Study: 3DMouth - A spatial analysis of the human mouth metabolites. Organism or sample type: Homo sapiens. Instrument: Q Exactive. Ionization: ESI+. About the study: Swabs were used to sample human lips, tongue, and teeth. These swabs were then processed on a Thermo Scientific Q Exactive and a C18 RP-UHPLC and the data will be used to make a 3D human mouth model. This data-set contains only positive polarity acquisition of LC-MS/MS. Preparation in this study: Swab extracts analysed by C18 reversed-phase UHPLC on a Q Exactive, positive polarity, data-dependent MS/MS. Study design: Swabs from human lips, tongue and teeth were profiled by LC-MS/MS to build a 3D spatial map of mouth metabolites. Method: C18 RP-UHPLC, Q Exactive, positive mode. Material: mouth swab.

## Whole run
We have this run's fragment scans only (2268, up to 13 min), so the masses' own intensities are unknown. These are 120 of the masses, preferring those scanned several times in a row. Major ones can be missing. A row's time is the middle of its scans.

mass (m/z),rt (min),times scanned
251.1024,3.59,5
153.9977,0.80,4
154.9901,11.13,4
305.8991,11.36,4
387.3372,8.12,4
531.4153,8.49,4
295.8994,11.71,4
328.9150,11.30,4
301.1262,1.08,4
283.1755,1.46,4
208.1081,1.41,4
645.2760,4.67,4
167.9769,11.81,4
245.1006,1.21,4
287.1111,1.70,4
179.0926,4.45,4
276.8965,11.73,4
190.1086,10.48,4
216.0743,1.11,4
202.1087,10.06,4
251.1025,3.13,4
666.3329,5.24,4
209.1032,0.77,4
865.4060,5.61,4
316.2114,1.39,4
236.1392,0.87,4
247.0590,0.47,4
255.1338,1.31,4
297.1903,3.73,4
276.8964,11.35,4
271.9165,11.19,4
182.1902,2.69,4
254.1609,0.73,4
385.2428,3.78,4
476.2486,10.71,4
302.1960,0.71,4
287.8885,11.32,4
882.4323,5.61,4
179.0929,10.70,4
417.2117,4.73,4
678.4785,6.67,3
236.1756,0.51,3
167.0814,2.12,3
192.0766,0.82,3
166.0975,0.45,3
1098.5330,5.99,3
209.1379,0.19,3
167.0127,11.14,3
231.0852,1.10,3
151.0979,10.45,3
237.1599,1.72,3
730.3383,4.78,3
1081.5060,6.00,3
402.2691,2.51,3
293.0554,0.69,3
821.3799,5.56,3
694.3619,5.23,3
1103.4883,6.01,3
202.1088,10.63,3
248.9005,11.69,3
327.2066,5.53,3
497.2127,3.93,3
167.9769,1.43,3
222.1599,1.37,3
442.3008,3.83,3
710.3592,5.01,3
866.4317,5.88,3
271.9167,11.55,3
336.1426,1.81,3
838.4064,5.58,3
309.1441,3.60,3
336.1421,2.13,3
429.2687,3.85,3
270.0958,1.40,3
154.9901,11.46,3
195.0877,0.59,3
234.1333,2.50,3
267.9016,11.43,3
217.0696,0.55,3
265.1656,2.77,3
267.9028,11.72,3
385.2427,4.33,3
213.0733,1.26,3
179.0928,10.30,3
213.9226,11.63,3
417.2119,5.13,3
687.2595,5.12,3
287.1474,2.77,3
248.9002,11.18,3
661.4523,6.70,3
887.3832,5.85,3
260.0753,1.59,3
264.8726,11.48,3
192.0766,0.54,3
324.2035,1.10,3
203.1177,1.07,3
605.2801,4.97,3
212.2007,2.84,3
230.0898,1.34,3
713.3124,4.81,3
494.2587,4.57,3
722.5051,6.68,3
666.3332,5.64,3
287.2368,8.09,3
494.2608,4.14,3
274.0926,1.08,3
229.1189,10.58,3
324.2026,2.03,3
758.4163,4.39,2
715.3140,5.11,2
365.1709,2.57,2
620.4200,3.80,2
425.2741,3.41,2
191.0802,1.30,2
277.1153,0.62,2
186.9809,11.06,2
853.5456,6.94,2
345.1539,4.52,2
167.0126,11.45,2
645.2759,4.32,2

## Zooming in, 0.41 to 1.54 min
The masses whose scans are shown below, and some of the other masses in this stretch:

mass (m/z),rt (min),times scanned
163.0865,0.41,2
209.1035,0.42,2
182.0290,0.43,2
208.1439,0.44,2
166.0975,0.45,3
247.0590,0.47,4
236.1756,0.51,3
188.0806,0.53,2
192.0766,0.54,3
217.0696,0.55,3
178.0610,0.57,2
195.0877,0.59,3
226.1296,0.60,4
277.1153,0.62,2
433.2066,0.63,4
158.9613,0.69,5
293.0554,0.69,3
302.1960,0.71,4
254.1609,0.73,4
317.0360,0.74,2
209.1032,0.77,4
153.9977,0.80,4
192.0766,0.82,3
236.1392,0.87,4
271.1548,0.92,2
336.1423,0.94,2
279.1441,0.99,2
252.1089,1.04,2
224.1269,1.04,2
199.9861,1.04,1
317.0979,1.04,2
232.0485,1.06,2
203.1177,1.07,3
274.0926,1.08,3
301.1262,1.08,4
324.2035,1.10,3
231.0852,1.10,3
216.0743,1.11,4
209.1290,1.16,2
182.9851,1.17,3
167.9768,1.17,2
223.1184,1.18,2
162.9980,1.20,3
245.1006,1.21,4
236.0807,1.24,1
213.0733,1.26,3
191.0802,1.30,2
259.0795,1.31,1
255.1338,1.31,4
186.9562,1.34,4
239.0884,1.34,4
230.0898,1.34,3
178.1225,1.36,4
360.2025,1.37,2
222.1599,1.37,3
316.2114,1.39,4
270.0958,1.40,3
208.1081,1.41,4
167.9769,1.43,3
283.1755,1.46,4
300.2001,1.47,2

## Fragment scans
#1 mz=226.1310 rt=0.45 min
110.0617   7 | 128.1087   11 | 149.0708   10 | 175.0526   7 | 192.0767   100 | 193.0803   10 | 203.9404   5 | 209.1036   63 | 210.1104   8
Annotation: Best ion formula, uncertain: C9H16N5O2+. Much of the strong signal is not assigned to this ion.

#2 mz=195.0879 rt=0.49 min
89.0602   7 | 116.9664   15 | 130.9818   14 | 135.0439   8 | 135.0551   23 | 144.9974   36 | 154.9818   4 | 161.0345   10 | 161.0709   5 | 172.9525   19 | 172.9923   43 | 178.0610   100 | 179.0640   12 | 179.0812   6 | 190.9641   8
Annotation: Composition C8H11N4O2+; not identified further. Much of the strong signal is not assigned to this ion.

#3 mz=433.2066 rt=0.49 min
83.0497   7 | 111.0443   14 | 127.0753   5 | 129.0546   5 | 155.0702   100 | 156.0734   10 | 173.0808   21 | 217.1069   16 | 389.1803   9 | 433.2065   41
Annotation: [M+H]+ of C20H32O10; best candidate, uncertain: 1,4,7,14,17,20-hexaoxacyclohexacosane-8,13,21,26-tetrone, O=C1CCCCC(=O)OCCOCCOC(=O)CCCCC(=O)OCCOCCO1. Class: Carboxylic acids and derivatives.
Peak assignments:
  433.2065: precursor
  389.1803: C18H29O9+ (loss of C2H4O)
  217.1069: C10H17O5+
  173.0808: C8H13O4+
  129.0546: C6H9O3+
  127.0753: C7H11O2+
  111.0443: C6H7O2+
  83.0497: C5H7O+
Ranked candidates for C20H32O10 [M+H]+:
  67% 1,4,7,14,17,20-hexaoxacyclohexacosane-8,13,21,26-tetrone, O=C1CCCCC(=O)OCCOCCOC(=O)CCCCC(=O)OCCOCCO1
  33% not listed

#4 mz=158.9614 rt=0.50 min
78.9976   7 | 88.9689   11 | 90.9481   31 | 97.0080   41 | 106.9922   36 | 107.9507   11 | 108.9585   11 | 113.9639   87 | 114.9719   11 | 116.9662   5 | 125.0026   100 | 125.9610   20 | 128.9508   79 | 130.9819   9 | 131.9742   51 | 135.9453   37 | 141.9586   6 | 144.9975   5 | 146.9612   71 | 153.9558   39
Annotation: Reads as salt cluster ion.

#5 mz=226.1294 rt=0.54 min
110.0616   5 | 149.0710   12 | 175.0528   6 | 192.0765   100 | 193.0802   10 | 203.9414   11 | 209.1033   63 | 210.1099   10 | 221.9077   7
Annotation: Best ion formula, uncertain: C9H16N5O2+. Much of the strong signal is not assigned to this ion.

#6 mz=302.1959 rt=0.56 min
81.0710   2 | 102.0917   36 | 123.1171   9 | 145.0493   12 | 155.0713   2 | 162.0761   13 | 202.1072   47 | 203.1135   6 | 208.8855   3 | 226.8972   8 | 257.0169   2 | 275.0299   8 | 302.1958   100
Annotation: [M+H]+ of C15H27NO5; best candidate, uncertain: CC1(C)CC(O)CC(C)(C)N1CCOC(=O)CCC(=O)O.
Peak assignments:
  302.1958: precursor
  202.1072: C9H16NO4+
  162.0761: C6H12NO4+
  145.0493: C6H9O4+
  123.1171: C9H15+
  102.0917: C5H12NO+
  81.0710: C6H9+
Ranked candidates for C15H27NO5 [M+H]+:
  53% CC1(C)CC(O)CC(C)(C)N1CCOC(=O)CCC(=O)O
  47% not listed

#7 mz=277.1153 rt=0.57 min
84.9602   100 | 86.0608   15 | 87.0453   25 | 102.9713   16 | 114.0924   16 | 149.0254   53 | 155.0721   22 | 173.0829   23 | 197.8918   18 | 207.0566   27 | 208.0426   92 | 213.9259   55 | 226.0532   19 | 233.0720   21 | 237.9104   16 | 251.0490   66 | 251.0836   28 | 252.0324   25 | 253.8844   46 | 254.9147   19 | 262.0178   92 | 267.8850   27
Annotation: Fragments with one fitting formula: 87.0453 C4H7O2+, 86.0608 C4H8NO+.

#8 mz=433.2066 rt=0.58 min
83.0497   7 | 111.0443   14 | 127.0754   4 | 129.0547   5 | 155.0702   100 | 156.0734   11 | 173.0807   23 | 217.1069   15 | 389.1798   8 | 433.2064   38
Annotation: [M+H]+ of C20H32O10; best candidate, uncertain: 1,4,7,14,17,20-hexaoxacyclohexacosane-8,13,21,26-tetrone, O=C1CCCCC(=O)OCCOCCOC(=O)CCCCC(=O)OCCOCCO1.
Peak assignments:
  433.2064: precursor
  389.1798: C18H29O9+ (loss of C2H4O)
  217.1069: C10H17O5+
  173.0807: C8H13O4+
  129.0547: C6H9O3+
  127.0754: C7H11O2+
  111.0443: C6H7O2+
  83.0497: C5H7O+
Ranked candidates for C20H32O10 [M+H]+:
  67% 1,4,7,14,17,20-hexaoxacyclohexacosane-8,13,21,26-tetrone, O=C1CCCCC(=O)OCCOCCOC(=O)CCCCC(=O)OCCOCCO1
  33% not listed

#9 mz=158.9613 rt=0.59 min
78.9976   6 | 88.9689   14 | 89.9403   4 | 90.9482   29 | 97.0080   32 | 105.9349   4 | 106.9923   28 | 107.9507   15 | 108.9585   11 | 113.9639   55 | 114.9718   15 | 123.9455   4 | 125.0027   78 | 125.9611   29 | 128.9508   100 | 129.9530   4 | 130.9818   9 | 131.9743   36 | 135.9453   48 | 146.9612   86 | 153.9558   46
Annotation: Reads as salt cluster ion.

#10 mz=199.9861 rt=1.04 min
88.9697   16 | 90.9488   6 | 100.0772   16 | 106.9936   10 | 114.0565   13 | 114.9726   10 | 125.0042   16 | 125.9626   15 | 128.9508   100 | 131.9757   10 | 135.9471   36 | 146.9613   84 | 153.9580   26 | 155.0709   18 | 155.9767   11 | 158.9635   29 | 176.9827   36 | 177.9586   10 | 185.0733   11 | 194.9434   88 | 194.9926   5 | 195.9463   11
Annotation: Reads as inorganic or metal-containing ion.

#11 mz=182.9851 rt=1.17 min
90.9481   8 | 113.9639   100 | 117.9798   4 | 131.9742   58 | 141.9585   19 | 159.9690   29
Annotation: Reads as inorganic or metal-containing ion.

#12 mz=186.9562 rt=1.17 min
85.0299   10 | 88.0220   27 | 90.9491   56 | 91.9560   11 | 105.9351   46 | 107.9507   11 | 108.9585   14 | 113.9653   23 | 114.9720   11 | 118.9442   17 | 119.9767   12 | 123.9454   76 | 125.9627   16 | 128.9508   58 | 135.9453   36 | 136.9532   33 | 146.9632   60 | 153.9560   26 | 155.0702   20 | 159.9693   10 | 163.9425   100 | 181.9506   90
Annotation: Reads as inorganic or metal-containing ion.

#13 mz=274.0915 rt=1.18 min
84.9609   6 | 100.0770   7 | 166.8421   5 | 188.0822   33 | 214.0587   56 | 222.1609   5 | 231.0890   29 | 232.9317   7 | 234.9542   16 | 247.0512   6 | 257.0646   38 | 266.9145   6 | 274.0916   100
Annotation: Best ion formula, uncertain: C10H13N5NaO3+.
Peak assignments:
  274.0916: precursor
  257.0646: C10H10N4NaO3+ (loss of NH3)
  214.0587: C9H9N3NaO2+ (loss of CH4N2O)
  188.0822: C10H10N3O+ (loss of H3N2NaO2)
  100.0770: C5H10NO+

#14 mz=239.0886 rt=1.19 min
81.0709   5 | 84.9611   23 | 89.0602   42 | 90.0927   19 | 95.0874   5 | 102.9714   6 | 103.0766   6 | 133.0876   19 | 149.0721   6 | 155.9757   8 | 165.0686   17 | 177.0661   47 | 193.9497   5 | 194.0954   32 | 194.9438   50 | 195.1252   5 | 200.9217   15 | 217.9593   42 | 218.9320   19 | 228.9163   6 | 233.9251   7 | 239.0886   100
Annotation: Best ion formula, uncertain: C10H16NaO5+. Another ion of the same compound would help confirm this. Much of the strong signal is not assigned to this ion.

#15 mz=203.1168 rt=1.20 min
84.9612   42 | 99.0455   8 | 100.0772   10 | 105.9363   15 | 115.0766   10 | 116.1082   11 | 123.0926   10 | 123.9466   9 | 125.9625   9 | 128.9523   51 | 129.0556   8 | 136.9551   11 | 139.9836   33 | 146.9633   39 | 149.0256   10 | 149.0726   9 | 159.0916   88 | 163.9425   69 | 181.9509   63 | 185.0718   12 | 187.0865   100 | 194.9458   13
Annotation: Fragments with one fitting formula: 123.0926 C7H11N2+, 100.0772 C5H10NO+.

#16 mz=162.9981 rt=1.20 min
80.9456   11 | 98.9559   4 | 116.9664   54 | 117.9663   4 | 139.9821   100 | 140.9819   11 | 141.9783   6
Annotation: Reads as inorganic or metal-containing ion.

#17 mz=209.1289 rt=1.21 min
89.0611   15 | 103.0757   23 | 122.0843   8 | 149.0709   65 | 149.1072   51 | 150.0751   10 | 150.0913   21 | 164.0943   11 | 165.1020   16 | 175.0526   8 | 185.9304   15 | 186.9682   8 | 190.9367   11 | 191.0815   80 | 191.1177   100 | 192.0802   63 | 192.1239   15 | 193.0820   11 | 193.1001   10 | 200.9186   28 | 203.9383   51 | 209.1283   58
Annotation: Best ion formula, uncertain: C11H17N2O2+.
Peak assignments:
  209.1283: precursor
  191.1177: C11H15N2O+ (loss of H2O)
  165.1020: C9H13N2O+ (loss of C2H4O)
  150.0913: C9H12NO+ (loss of C2H5NO)
  149.1072: C9H13N2+ (loss of C2H4O2)
  149.0709: C8H9N2O+ (loss of C3H8O)
  103.0757: C5H11O2+

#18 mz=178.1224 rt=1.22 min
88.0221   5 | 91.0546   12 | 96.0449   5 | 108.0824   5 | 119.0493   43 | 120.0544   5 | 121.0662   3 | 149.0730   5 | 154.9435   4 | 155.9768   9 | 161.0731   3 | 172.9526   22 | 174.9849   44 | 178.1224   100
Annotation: Composition C11H16NO+; not identified further.

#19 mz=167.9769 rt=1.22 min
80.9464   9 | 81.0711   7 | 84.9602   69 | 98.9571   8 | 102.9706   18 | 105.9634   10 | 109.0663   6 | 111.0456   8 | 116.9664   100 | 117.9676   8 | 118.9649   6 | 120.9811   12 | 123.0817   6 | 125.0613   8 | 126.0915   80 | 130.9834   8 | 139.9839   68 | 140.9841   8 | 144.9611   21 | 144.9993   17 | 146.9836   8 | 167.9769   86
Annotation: Reads as inorganic or metal-containing ion.

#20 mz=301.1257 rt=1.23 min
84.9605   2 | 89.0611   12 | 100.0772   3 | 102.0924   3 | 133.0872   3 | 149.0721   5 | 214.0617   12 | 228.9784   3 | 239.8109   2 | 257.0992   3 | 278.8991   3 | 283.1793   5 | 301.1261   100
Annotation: Best ion formula, uncertain: C13H18N4NaO3+. Another ion of the same compound would help confirm this.
Peak assignments:
  301.1261: precursor
  214.0617: C11H8N3O2+
  149.0721: C8H9N2O+
  102.0924: C5H12NO+
  100.0772: C5H10NO+

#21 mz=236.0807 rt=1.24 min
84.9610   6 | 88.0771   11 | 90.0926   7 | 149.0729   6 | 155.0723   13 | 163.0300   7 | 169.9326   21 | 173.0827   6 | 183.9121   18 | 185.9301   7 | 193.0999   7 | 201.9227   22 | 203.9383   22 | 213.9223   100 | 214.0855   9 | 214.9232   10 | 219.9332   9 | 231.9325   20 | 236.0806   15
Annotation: Fragments with one fitting formula: 90.0926 C4H12NO+, 88.0771 C4H10NO+.

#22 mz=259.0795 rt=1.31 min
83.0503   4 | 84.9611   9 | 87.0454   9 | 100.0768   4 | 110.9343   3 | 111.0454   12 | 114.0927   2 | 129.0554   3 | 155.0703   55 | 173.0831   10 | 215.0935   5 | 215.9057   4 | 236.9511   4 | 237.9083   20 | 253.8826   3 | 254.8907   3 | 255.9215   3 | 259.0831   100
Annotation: Fragments with one fitting formula: 87.0454 C4H7O2+, 83.0503 C5H7O+.

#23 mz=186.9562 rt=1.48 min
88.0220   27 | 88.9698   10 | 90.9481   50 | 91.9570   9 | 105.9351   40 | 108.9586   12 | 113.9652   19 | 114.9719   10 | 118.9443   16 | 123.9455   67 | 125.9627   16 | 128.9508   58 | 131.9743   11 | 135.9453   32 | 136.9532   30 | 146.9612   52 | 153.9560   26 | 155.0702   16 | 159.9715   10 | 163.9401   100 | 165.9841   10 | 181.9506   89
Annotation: Reads as inorganic or metal-containing ion.

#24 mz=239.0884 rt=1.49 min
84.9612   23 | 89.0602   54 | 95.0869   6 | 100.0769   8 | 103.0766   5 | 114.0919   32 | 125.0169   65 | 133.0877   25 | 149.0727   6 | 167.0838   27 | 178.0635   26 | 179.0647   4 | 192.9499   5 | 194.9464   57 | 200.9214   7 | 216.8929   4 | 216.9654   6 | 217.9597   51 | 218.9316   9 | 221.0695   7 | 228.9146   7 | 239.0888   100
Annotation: Best ion formula, uncertain: C10H16NaO5+. Another ion of the same compound would help confirm this. Much of the strong signal is not assigned to this ion.

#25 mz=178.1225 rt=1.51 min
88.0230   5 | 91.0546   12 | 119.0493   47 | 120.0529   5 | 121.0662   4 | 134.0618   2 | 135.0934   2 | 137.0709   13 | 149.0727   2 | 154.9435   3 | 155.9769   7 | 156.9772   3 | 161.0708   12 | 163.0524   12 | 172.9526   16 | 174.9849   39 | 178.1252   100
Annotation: Neutral losses: C3H9N to 119.0493. Fragments with one fitting formula: 121.0662 C8H9O+, 91.0546 C7H7+. Commonly read as 91.0546 (benzyl or tropylium), though other structures fit.

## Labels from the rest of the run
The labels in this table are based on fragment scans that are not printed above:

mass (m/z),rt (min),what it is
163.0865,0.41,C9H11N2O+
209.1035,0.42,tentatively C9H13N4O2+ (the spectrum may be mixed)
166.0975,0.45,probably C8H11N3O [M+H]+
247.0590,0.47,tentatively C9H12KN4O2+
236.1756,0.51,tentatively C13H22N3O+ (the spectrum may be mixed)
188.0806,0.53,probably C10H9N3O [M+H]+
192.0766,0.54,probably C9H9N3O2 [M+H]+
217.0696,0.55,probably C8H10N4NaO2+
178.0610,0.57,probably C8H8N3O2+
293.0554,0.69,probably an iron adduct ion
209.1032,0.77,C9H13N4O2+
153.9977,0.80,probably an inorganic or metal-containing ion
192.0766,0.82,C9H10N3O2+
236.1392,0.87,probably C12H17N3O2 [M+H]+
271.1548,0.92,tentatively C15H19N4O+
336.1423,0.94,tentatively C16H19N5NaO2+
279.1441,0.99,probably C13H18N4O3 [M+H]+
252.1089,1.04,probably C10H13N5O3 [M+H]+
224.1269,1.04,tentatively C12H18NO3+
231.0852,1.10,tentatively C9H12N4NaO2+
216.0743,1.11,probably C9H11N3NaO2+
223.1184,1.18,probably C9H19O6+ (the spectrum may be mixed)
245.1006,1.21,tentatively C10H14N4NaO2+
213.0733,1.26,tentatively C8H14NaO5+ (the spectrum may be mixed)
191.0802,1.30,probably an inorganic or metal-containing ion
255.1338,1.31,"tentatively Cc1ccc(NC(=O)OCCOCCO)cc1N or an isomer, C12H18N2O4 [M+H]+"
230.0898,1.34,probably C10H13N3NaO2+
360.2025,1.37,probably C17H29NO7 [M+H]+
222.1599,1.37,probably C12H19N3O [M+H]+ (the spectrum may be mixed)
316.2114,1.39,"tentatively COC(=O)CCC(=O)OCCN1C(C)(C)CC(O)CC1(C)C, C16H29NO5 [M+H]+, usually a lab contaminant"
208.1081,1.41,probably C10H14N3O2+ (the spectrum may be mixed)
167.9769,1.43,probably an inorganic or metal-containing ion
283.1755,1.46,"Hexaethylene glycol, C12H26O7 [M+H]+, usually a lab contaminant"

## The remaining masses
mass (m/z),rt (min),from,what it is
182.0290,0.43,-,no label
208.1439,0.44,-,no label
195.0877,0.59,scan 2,probably C8H11N4O2+ (the spectrum may be mixed)
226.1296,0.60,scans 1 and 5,tentatively C9H16N5O2+ (the spectrum may be mixed)
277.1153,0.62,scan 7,no label
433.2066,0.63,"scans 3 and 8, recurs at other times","tentatively 1,4,7,14,17,20-hexaoxacyclohexacosane-8,13,21,26-tetrone, C20H32O10 [M+H]+, usually a lab contaminant (perhaps background, or a peak's tail)"
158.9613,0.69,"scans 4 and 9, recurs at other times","probably a salt cluster ion (perhaps background, or a peak's tail)"
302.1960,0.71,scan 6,"tentatively CC1(C)CC(O)CC(C)(C)N1CCOC(=O)CCC(=O)O, C15H27NO5 [M+H]+, usually a lab contaminant"
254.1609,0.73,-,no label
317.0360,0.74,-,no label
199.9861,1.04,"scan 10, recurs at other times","probably an inorganic or metal-containing ion (perhaps background, or a peak's tail)"
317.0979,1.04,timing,probably [M+K]+ of the molecule that gives 279.1441 (C13H18N4O3)
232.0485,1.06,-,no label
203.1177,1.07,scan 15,no label
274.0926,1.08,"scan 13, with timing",probably [M+Na]+ of the molecule that gives 252.1089 (C10H13N5O3)
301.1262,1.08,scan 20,tentatively C13H18N4NaO3+
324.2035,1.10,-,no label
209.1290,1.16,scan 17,tentatively C11H17N2O2+
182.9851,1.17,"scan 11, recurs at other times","probably an inorganic or metal-containing ion (perhaps background, or a peak's tail)"
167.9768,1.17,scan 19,probably an inorganic or metal-containing ion
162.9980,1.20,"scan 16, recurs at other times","probably an inorganic or metal-containing ion (perhaps background, or a peak's tail)"
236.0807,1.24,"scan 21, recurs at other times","no label (perhaps background, or a peak's tail)"
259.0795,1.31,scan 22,no label
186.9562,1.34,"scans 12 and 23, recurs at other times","probably an inorganic or metal-containing ion (perhaps background, or a peak's tail)"
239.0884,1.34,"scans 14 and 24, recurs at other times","tentatively C10H16NaO5+ (the spectrum may be mixed) (perhaps background, or a peak's tail)"
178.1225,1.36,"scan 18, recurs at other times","probably C11H16NO+ (perhaps background, or a peak's tail)"
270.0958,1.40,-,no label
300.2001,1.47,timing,"probably [M+NH4]+ of the molecule that gives 283.1755 (Hexaethylene glycol), usually a lab contaminant"

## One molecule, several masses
- At 0.99 min, 2 masses probably come from one molecule, C13H18N4O3: 279.1441 [M+H]+ and 317.0979 [M+K]+.
- At 1.04 min, 2 masses probably come from one molecule, C10H13N5O3: 252.1089 [M+H]+ and 274.0926 [M+Na]+.
- At 1.46 min, 2 masses probably come from one molecule, Hexaethylene glycol (C12H26O7), usually a lab contaminant: 283.1755 [M+H]+ and 300.2001 [M+NH4]+.